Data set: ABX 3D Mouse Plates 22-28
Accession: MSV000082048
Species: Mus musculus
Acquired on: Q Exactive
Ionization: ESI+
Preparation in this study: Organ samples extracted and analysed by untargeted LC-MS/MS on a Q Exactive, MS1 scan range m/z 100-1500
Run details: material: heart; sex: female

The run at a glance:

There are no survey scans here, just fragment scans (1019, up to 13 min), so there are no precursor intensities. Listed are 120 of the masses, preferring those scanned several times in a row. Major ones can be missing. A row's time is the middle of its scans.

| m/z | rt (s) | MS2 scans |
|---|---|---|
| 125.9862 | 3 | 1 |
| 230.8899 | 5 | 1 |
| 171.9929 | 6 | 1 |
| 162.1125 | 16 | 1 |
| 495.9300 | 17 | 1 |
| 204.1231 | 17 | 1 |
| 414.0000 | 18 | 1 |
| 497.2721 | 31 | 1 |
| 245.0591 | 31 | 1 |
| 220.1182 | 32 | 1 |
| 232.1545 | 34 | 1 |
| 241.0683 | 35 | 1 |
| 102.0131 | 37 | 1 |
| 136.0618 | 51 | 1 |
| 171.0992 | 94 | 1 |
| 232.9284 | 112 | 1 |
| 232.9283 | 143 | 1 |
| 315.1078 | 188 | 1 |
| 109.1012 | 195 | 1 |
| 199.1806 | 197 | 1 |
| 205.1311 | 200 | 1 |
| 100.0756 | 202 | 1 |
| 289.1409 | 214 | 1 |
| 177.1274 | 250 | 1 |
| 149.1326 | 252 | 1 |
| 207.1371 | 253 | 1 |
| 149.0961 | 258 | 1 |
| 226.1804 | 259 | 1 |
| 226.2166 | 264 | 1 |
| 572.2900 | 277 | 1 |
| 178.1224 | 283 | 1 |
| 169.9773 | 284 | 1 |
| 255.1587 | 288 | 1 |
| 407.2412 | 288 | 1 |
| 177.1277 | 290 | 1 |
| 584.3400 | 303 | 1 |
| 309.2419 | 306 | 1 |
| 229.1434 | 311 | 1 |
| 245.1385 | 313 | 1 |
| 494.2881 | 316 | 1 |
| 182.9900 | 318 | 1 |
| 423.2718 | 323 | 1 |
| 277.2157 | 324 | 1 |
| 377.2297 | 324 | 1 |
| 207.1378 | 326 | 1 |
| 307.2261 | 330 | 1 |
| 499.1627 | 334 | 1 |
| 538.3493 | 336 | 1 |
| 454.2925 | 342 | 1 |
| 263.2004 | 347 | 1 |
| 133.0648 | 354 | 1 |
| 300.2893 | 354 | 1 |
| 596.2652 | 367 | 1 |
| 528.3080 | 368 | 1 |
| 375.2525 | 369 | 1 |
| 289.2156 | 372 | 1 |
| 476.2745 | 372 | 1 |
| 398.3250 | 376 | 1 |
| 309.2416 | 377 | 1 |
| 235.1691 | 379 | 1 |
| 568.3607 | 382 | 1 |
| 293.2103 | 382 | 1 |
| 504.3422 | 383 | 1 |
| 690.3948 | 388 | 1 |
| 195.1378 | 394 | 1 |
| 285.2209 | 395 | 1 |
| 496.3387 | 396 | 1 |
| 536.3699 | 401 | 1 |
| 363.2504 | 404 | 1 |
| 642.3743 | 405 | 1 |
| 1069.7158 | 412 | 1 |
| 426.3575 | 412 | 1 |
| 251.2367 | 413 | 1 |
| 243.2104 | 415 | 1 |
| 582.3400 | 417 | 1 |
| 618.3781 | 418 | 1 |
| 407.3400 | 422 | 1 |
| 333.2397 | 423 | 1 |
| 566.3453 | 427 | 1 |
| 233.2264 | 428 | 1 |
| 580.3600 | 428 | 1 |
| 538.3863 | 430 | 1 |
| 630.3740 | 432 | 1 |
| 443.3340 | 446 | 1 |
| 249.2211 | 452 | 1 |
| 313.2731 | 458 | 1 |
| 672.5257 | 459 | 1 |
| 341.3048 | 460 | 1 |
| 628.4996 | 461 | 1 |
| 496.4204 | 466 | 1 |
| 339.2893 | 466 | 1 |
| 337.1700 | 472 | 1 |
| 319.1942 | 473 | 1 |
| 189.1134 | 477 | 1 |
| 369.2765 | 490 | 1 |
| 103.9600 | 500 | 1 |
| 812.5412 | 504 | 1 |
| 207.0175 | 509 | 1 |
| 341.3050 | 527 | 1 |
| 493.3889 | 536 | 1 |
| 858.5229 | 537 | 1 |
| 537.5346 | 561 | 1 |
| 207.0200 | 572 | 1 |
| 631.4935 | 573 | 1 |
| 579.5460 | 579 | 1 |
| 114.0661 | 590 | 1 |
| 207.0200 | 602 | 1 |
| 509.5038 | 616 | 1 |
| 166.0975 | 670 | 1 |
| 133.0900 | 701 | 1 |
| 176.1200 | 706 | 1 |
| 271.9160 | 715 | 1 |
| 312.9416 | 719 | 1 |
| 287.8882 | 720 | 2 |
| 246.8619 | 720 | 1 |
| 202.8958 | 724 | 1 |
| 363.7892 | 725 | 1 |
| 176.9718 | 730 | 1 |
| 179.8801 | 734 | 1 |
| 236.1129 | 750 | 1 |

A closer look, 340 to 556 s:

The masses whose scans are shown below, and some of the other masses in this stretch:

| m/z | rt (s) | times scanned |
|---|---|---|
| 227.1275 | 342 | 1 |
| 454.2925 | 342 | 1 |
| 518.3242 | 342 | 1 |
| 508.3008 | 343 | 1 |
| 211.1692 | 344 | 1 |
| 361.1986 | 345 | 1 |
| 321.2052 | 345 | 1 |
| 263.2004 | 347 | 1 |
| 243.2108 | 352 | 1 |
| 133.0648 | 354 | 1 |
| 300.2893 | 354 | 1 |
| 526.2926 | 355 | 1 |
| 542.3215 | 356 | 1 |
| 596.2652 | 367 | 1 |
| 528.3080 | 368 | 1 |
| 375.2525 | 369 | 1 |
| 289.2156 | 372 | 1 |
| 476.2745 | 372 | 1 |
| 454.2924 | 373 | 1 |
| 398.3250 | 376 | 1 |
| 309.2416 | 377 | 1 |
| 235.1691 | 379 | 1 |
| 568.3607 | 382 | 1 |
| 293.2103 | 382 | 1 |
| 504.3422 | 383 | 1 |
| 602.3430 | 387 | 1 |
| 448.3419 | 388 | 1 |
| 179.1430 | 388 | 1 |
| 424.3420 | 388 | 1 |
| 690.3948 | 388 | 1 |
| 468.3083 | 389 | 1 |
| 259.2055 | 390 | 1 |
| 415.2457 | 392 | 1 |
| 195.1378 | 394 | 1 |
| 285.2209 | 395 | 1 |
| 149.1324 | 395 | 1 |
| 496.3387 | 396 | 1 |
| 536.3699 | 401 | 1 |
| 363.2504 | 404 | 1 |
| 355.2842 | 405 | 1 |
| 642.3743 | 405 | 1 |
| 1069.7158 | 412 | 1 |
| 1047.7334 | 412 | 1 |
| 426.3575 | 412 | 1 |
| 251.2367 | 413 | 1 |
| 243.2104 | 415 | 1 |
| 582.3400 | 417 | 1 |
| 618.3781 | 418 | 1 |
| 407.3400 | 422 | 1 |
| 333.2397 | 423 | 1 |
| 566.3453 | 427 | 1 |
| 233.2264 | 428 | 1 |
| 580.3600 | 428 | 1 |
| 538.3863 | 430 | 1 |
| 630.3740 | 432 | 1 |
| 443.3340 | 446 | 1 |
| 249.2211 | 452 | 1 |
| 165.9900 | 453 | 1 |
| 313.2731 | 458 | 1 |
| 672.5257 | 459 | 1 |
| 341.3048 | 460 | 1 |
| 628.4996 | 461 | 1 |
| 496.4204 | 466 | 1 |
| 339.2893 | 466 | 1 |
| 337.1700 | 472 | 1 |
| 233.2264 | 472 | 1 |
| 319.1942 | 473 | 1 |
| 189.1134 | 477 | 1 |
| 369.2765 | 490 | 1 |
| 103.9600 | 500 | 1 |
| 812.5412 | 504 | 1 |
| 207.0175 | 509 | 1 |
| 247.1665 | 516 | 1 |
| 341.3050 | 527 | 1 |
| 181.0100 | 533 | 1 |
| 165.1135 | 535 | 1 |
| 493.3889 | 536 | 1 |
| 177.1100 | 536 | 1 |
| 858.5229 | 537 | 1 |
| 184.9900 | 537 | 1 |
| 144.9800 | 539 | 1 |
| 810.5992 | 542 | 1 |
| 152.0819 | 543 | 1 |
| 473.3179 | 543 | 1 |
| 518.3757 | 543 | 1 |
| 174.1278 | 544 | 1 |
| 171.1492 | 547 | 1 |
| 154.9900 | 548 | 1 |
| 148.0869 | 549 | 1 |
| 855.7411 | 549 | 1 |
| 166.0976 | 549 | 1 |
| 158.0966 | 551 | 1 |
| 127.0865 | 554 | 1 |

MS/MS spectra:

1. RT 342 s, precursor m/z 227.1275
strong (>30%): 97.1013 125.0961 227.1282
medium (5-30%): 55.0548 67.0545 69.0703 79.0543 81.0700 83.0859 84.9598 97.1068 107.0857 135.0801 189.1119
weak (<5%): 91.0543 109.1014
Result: Ion formula C12H19O4+; adduct and structure open. (p = 0.99).
Peak formulas, by exact mass:
- 55.0548 C4H7+
- 67.0545 C5H7+
- 69.0703 C5H9+
- 79.0543 C6H7+
- 81.0700 C6H9+
- 83.0859 C6H11+
- 91.0543 C7H7+
- 97.1013 C7H13+
- 107.0857 C8H11+
- 109.1014 C8H13+
- 125.0961 C8H13O+
- 135.0801 C9H11O+ (C3H8O3 lost)
- 189.1119 C9H17O4+ (C3H2 lost)
- 227.1282 precursor

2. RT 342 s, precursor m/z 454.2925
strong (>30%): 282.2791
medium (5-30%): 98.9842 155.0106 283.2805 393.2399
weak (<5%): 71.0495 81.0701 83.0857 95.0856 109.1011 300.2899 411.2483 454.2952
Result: Likely the lipid LPE 16:0 (C21H44NO7P, [M+H]+). (p = 0.82).
Peak formulas, by exact mass:
- 71.0495 C4H7O+
- 98.9842 H4O4P+
- 155.0106 C3H8O5P+
- 282.2791 C18H36NO+
- 300.2899 C18H38NO2+
- 393.2399 C19H38O6P+ (C2H7NO lost)
- 454.2952 precursor

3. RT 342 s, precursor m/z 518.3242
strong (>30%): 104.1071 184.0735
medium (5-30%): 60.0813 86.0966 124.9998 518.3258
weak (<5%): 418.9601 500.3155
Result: [M+H]+ of LPC 18:3, C26H48NO7P (rule-based lipid annotation).
Peak formulas, by exact mass:
- 60.0813 C3H10N+
- 86.0966 C5H12N+
- 104.1071 C5H14NO+
- 124.9998 C2H6O4P+
- 184.0735 C5H15NO4P+
- 518.3258 precursor

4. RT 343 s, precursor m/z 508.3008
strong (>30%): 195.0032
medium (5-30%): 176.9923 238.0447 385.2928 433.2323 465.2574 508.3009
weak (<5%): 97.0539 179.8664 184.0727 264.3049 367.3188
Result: Ion C22H48NNaO8P+, likely [M+Na]+ of C22H48NO8P; structure open. (p = 0.73).
Peak formulas, by exact mass:
- 176.9923 C3H7NaO5P+
- 195.0032 C3H9NaO6P+
- 238.0447 C5H14NNaO6P+
- 385.2928 C20H42NaO5+
- 433.2323 C19H39NaO7P+ (C3H9NO lost)
- 465.2574 C20H43NaO8P+ (C2H5N lost)
- 508.3009 precursor

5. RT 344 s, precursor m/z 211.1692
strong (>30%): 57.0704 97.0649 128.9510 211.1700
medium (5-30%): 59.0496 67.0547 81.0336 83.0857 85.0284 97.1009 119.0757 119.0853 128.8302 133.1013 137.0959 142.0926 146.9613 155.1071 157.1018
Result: Ion C13H23O2+, likely [M+H]+ of C13H22O2; structure open. (p = 0.92).
Peak formulas, by exact mass:
- 57.0704 C4H9+
- 59.0496 C3H7O+
- 67.0547 C5H7+
- 81.0336 C5H5O+
- 83.0857 C6H11+
- 85.0284 C4H5O2+
- 97.0649 C6H9O+
- 97.1009 C7H13+
- 133.1013 C10H13+
- 137.0959 C9H13O+ (C4H10O lost)
- 155.1071 C9H15O2+ (C4H8 lost)
- 211.1700 precursor

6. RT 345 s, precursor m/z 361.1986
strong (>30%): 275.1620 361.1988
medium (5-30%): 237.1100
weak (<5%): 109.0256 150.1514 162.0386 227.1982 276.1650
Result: Ion C19H30NaO5+, likely [M+Na]+ of C19H30O5; structure open. (p = 0.97).
Peak formulas, by exact mass:
- 237.1100 C11H18NaO4+
- 275.1620 C15H24NaO3+ (C4H6O2 lost)
- 361.1988 precursor

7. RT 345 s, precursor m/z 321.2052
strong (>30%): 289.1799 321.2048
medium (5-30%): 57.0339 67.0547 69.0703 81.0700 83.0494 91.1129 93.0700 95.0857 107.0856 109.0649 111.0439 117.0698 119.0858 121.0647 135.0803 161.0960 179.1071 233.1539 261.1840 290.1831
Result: Ion formula C19H29O4+; adduct and structure open. (p = 1.00).
Peak formulas, by exact mass:
- 57.0339 C3H5O+
- 67.0547 C5H7+
- 69.0703 C5H9+
- 81.0700 C6H9+
- 83.0494 C5H7O+
- 93.0700 C7H9+
- 95.0857 C7H11+
- 107.0856 C8H11+
- 109.0649 C7H9O+
- 111.0439 C6H7O2+
- 117.0698 C9H9+
- 119.0858 C9H11+
- 121.0647 C8H9O+
- 135.0803 C9H11O+
- 161.0960 C11H13O+
- 179.1071 C11H15O2+
- 233.1539 C15H21O2+ (C4H8O2 lost)
- 261.1840 C17H25O2+ (C2H4O2 lost)
- 289.1799 C18H25O3+ (CH4O lost)
- 321.2048 precursor
Structure candidates for C19H28O4 [M+H]+, most likely first:
- CCC(=O)C=CC1=C(CCCCCCCC(=O)OC)C(=O)CC1 11%
- CCC1=C(C=CC(=O)CCCCCCCC(=O)OC)CCC1=O 8%
- something else 81%

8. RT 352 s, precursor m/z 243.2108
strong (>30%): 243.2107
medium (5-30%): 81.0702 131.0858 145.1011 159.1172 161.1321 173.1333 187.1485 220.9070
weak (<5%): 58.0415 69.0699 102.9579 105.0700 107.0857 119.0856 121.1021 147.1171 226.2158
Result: Ion formula C18H27+; adduct and structure open. (p = 1.00).
Peak formulas, by exact mass:
- 69.0699 C5H9+
- 81.0702 C6H9+
- 105.0700 C8H9+
- 107.0857 C8H11+
- 119.0856 C9H11+
- 121.1021 C9H13+
- 131.0858 C10H11+
- 145.1011 C11H13+ (C7H14 lost)
- 147.1171 C11H15+ (C7H12 lost)
- 159.1172 C12H15+ (C6H12 lost)
- 161.1321 C12H17+ (C6H10 lost)
- 173.1333 C13H17+ (C5H10 lost)
- 187.1485 C14H19+ (C4H8 lost)
- 243.2107 precursor
Structure candidates for C18H26 [M+H]+, most likely first:
- octadeca-8,10-dien-6,12-diyne, CCCCCC#CC=CC=CC#CCCCCC 10%
- something else 90%

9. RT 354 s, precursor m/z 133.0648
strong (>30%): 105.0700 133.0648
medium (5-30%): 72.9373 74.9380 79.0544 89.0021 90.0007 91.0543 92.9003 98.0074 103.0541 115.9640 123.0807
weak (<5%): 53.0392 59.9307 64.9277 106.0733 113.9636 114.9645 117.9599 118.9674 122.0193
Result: Ion formula C9H9O+; adduct and structure open. (p = 1.00). Class: Benzene and substituted derivatives.
Peak formulas, by exact mass:
- 79.0544 C6H7+ (C3H2O lost)
- 91.0543 C7H7+ (C2H2O lost)
- 103.0541 C8H7+ (CH2O lost)
- 105.0700 C8H9+ (CO lost)
- 133.0648 precursor

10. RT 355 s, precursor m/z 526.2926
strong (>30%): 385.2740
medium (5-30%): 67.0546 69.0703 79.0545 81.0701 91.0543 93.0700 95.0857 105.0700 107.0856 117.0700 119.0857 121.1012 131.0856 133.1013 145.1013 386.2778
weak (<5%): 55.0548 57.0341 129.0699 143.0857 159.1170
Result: lysophosphatidylethanolamine; LPE 22:6; C27H44NO7P; [M+H]+.
Peak formulas, by exact mass:
- 55.0548 C4H7+
- 57.0341 C3H5O+
- 67.0546 C5H7+
- 69.0703 C5H9+
- 79.0545 C6H7+
- 81.0701 C6H9+
- 91.0543 C7H7+
- 93.0700 C7H9+
- 95.0857 C7H11+
- 105.0700 C8H9+
- 107.0856 C8H11+
- 117.0700 C9H9+
- 119.0857 C9H11+
- 121.1012 C9H13+
- 129.0699 C10H9+
- 131.0856 C10H11+
- 133.1013 C10H13+
- 143.0857 C11H11+
- 145.1013 C11H13+
- 159.1170 C12H15+
- 385.2740 C25H37O3+

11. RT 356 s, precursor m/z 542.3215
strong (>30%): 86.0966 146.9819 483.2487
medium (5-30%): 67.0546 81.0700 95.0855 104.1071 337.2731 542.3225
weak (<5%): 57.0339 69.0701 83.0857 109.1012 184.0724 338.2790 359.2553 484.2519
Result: Ion C26H50NNaO7P+, likely [M+Na]+ of C26H50NO7P; structure open. (p = 0.97). Class: Glycerophospholipids.
Peak formulas, by exact mass:
- 67.0546 C5H7+
- 81.0700 C6H9+
- 86.0966 C5H12N+
- 95.0855 C7H11+
- 104.1071 C5H14NO+
- 146.9819 C2H5NaO4P+
- 337.2731 C21H37O3+
- 483.2487 C23H41NaO7P+ (C3H9N lost)
- 542.3225 precursor

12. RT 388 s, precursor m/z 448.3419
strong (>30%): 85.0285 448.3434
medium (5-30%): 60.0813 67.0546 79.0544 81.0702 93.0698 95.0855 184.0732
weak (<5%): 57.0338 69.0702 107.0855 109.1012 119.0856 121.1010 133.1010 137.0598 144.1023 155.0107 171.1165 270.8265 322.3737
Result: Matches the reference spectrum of CAR 20:4: C27H45NO4, ion [M+H]+. (acylcarnitine).
Peak formulas, by exact mass:
- 57.0338 C3H5O+
- 60.0813 C3H10N+
- 67.0546 C5H7+
- 69.0702 C5H9+
- 79.0544 C6H7+
- 81.0702 C6H9+
- 85.0285 C4H5O2+
- 93.0698 C7H9+
- 95.0855 C7H11+
- 107.0855 C8H11+
- 109.1012 C8H13+
- 119.0856 C9H11+
- 133.1010 C10H13+
- 448.3434 precursor

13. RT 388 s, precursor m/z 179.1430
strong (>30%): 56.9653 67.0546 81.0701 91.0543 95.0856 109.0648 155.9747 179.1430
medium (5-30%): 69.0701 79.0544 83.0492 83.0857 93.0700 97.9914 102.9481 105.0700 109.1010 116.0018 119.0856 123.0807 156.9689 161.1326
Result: Ion formula probably C12H19O+. (p = 0.75).
Peak formulas, by exact mass:
- 67.0546 C5H7+
- 69.0701 C5H9+
- 79.0544 C6H7+
- 81.0701 C6H9+ (C6H10O lost)
- 83.0492 C5H7O+ (C7H12 lost)
- 83.0857 C6H11+ (C6H8O lost)
- 91.0543 C7H7+ (C5H12O lost)
- 93.0700 C7H9+ (C5H10O lost)
- 95.0856 C7H11+ (C5H8O lost)
- 105.0700 C8H9+ (C4H10O lost)
- 109.0648 C7H9O+ (C5H10 lost)
- 109.1010 C8H13+ (C4H6O lost)
- 119.0856 C9H11+ (C3H8O lost)
- 123.0807 C8H11O+ (C4H8 lost)
- 161.1326 C12H17+ (H2O lost)
- 179.1430 precursor

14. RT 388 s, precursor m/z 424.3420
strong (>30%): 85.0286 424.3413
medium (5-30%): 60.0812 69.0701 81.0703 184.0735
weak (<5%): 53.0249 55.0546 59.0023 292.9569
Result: Ion formula C25H46NO4+; adduct and structure open. (p = 1.00). Class: Fatty Acyls.
Peak formulas, by exact mass:
- 60.0812 C3H10N+
- 69.0701 C5H9+
- 81.0703 C6H9+
- 85.0286 C4H5O2+
- 424.3413 precursor

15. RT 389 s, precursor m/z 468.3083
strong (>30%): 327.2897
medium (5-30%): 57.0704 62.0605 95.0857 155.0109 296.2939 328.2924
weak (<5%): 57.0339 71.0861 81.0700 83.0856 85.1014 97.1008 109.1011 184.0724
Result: [M+H]+ of LPE 17:0, C22H46NO7P (rule-based lipid annotation).
Peak formulas, by exact mass:
- 57.0704 C4H9+
- 62.0605 C2H8NO+
- 85.1014 C6H13+
- 95.0857 C7H11+
- 109.1011 C8H13+
- 155.0109 C3H8O5P+
- 296.2939 C19H38NO+
- 327.2897 C20H39O3+

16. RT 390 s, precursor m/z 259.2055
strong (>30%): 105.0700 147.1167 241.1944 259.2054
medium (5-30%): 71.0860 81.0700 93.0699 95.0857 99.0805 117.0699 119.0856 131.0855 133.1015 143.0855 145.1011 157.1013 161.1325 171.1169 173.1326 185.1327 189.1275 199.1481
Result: Ion formula C18H27O+; adduct and structure open. (p = 1.00). Class: Fatty Acyls.
Peak formulas, by exact mass:
- 71.0860 C5H11+
- 81.0700 C6H9+
- 93.0699 C7H9+
- 95.0857 C7H11+
- 99.0805 C6H11O+
- 105.0700 C8H9+
- 117.0699 C9H9+
- 119.0856 C9H11+
- 131.0855 C10H11+
- 133.1015 C10H13+
- 143.0855 C11H11+
- 145.1011 C11H13+
- 147.1167 C11H15+
- 157.1013 C12H13+
- 161.1325 C12H17+ (C6H10O lost)
- 171.1169 C13H15+ (C5H12O lost)
- 173.1326 C13H17+ (C5H10O lost)
- 185.1327 C14H17+ (C4H10O lost)
- 189.1275 C13H17O+ (C5H10 lost)
- 199.1481 C15H19+ (C3H8O lost)
- 241.1944 C18H25+ (H2O lost)
- 259.2054 precursor

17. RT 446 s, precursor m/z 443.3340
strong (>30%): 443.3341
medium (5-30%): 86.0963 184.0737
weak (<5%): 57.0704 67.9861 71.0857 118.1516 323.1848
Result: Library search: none. Formula: undetermined. Low-mass fragments fit 86.0963 C5H12N+, 71.0857 C5H11+, 57.0704 C4H9+.

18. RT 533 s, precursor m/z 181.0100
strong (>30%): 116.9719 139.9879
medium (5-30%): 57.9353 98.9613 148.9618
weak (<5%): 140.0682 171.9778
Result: Likely inorganic or metal-containing ion. (p = 0.80)

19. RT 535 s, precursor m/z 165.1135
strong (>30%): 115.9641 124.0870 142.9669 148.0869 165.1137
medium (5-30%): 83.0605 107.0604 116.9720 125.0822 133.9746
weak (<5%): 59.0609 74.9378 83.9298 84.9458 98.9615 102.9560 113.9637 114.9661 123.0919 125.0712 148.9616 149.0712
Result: Ion formula probably C8H13N4+. Some main peaks are unassigned, so the spectrum may be mixed.

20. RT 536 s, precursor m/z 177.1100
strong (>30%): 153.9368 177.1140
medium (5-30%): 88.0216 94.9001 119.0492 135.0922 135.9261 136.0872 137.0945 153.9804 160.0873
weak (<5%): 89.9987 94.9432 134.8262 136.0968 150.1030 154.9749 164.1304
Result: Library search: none. Formula: undetermined.

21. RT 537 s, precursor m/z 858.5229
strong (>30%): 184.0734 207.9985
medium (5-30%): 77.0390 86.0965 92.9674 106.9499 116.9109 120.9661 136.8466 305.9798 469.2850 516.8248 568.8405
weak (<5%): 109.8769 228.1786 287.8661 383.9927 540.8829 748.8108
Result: Ion formula probably C46H78NNaO10P+. (p = 0.90). Class: Glycerophospholipids. This scan alone may not settle the call.
Peak formulas, by exact mass:
- 77.0390 C6H5+
- 86.0965 C5H12N+
- 207.9985 C3H8NNaO6P+

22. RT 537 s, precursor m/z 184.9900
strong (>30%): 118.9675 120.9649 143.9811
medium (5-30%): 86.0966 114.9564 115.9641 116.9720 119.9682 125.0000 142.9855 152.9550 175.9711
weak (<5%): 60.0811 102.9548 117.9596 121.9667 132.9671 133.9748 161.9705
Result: Likely inorganic or metal-containing ion. (p = 0.80)

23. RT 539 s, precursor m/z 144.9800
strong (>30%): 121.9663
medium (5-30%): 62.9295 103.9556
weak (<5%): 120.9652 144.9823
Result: Likely inorganic or metal-containing ion. This scan alone may not settle the call. (p = 0.78)

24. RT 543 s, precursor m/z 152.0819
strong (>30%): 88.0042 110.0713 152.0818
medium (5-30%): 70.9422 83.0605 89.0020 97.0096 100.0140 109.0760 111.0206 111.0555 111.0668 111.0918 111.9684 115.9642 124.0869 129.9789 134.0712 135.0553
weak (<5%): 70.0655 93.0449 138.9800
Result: Ion formula probably C7H10N3O+.

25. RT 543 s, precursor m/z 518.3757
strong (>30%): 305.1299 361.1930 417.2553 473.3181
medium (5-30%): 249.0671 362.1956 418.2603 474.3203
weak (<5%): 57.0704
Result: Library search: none. Ranked ion formulas (unconfirmed): C31H53NO3P+ 0.21. Losses from the precursor: C2H7N to 473.3181.

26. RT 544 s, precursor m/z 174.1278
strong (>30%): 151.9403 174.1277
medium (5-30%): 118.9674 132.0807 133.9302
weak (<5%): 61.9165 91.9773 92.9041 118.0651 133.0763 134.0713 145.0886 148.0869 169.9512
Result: Ion formula C12H16N+; adduct and structure open. This scan alone may not settle the call.

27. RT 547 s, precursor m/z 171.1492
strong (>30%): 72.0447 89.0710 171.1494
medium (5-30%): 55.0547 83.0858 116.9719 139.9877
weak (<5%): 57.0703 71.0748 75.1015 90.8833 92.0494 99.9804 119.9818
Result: [M+H]+ of C9H18N2O; best candidate, uncertain: 3-Cyclohexyl-1,1-dimethylurea, CN(C)C(=O)NC1CCCCC1. (p = 0.57).
Peak formulas, by exact mass:
- 55.0547 C4H7+
- 72.0447 C3H6NO+ (C6H13N lost)
- 83.0858 C6H11+ (C3H8N2O lost)
- 89.0710 C3H9N2O+ (C6H10 lost)
- 171.1494 precursor
Structure candidates for C9H18N2O [M+H]+, most likely first:
- 3-Cyclohexyl-1,1-dimethylurea, CN(C)C(=O)NC1CCCCC1 57%
- something else 43%

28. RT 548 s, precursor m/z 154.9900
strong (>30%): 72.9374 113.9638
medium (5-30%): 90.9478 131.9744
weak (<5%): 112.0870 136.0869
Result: Likely inorganic or metal-containing ion. (p = 0.80)

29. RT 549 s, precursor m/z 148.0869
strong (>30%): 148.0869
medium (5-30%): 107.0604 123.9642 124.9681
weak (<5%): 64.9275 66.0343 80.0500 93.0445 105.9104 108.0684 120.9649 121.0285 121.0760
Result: Ion formula probably C8H10N3+.

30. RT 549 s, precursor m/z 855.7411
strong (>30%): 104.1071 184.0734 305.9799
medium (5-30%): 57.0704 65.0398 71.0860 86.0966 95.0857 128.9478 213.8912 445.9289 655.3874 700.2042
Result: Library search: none. Formula: undetermined. Low-mass fragments fit 104.1071 C5H14NO+, 95.0857 C7H11+, 86.0966 C5H12N+, 71.0860 C5H11+, 57.0704 C4H9+. Commonly read as 104.1071 (choline), though other structures fit.

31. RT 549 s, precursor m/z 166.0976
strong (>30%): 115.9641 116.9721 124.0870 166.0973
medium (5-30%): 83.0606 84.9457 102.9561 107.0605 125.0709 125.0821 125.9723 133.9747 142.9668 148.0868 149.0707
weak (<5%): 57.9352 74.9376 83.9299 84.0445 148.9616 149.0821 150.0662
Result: Ion formula probably C8H12N3O+. This scan alone may not settle the call. Some main peaks are unassigned, so the spectrum may be mixed.

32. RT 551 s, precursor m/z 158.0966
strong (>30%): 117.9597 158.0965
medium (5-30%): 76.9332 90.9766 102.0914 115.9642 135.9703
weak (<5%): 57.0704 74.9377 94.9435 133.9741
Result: Likely inorganic or metal-containing ion. (p = 0.80)

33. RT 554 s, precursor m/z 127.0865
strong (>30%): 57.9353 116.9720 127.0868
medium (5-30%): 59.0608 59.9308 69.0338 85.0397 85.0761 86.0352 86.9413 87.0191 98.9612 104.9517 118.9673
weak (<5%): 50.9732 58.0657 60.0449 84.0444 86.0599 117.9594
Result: Ion C6H11N2O+, likely [M+H]+ of C6H10N2O; structure open.

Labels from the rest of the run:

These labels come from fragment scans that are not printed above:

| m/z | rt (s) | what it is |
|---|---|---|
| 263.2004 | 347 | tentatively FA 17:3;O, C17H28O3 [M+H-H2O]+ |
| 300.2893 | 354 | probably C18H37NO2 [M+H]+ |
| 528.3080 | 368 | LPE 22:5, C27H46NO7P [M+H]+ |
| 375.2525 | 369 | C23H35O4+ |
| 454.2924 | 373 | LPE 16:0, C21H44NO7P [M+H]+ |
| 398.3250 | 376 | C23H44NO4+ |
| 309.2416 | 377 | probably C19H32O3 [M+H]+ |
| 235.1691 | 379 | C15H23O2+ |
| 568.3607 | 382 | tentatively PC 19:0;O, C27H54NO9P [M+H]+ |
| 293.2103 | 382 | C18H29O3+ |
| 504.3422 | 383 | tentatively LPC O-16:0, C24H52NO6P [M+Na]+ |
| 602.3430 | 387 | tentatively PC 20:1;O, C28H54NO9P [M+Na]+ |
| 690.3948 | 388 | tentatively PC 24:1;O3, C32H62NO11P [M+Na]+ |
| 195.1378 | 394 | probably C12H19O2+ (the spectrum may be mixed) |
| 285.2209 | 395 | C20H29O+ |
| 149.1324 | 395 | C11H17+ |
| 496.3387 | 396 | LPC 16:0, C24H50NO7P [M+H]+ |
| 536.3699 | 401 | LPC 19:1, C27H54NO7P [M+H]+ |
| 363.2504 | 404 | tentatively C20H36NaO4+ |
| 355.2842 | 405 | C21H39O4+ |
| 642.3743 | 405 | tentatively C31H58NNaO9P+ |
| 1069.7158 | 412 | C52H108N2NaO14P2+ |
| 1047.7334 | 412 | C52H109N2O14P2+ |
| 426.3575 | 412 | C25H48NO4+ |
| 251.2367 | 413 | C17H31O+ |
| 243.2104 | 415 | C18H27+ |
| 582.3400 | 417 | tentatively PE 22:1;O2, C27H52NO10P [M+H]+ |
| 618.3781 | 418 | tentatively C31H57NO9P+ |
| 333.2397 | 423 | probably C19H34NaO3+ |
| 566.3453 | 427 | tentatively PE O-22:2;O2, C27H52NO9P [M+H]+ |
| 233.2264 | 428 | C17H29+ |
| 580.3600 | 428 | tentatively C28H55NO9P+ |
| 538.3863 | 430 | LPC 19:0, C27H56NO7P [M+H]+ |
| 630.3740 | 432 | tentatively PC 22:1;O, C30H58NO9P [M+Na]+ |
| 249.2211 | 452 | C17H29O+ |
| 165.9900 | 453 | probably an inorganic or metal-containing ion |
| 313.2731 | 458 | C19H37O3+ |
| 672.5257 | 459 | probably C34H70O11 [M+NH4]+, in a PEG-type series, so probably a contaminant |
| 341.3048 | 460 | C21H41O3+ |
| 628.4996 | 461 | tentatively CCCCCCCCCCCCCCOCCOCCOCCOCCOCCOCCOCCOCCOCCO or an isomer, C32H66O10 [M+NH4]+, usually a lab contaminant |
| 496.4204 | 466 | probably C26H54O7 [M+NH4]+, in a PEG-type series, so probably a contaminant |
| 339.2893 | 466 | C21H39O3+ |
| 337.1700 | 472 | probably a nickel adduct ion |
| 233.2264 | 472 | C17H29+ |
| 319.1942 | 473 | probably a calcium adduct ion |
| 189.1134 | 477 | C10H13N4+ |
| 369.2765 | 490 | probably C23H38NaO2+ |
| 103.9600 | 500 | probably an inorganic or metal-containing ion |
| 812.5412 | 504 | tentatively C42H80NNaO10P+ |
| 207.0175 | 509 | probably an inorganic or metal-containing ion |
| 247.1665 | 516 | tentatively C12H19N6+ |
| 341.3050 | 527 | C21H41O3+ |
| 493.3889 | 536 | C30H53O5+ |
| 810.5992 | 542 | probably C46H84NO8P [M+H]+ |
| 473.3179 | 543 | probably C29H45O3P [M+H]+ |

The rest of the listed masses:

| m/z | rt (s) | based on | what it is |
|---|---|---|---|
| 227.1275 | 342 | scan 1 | C12H19O4+ |
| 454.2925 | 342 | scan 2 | likely LPE 16:0, C21H44NO7P [M+H]+ |
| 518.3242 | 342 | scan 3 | LPC 18:3, C26H48NO7P [M+H]+ |
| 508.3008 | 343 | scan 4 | probably C22H48NO8P [M+Na]+ |
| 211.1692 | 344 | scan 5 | probably C13H22O2 [M+H]+ |
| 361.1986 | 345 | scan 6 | probably C19H30O5 [M+Na]+ |
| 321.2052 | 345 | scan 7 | C19H29O4+ |
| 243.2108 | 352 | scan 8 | C18H27+ |
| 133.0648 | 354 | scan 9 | C9H9O+ |
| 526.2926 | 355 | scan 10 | LPE 22:6, C27H44NO7P [M+H]+ |
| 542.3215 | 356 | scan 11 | probably C26H50NO7P [M+Na]+ |
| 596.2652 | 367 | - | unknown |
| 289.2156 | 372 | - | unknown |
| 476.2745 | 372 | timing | probably [M+Na]+ of the molecule that gives 454.2924 (LPE 16:0) |
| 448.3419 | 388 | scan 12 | putatively CAR 20:4, C27H45NO4 [M+H]+ |
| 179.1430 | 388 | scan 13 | tentatively C12H19O+ |
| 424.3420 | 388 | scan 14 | C25H46NO4+ |
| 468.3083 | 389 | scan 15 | LPE 17:0, C22H46NO7P [M+H]+ |
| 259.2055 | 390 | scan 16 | C18H27O+ |
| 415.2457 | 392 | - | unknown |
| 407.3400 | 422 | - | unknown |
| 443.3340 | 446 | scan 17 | unknown |
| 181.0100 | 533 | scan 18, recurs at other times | probably an inorganic or metal-containing ion (perhaps background, or a peak's tail) |
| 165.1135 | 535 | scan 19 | tentatively C8H13N4+ (the spectrum may be mixed) |
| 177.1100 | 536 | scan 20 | unknown |
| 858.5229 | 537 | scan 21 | tentatively C46H78NNaO10P+ |
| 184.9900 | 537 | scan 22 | probably an inorganic or metal-containing ion |
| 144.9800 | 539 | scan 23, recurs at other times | probably an inorganic or metal-containing ion (perhaps background, or a peak's tail) |
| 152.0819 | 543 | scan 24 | tentatively C7H10N3O+ |
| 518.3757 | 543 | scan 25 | unknown |
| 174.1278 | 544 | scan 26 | probably C12H16N+ |
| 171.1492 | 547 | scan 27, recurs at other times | tentatively 3-Cyclohexyl-1,1-dimethylurea, C9H18N2O [M+H]+ (perhaps background, or a peak's tail) |
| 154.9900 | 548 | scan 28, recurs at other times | probably an inorganic or metal-containing ion (perhaps background, or a peak's tail) |
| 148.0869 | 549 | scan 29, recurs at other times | tentatively C8H10N3+ (perhaps background, or a peak's tail) |
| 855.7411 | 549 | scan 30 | unknown |
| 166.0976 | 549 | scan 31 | tentatively C8H12N3O+ (the spectrum may be mixed) |
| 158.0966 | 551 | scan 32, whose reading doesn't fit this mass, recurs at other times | unknown (perhaps background, or a peak's tail) |
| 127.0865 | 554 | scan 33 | probably C6H10N2O [M+H]+ |

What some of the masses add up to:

- At 373 s, 2 masses probably come from one molecule, LPE 16:0 (C21H44NO7P): 454.2924 [M+H]+ and 476.2745 [M+Na]+.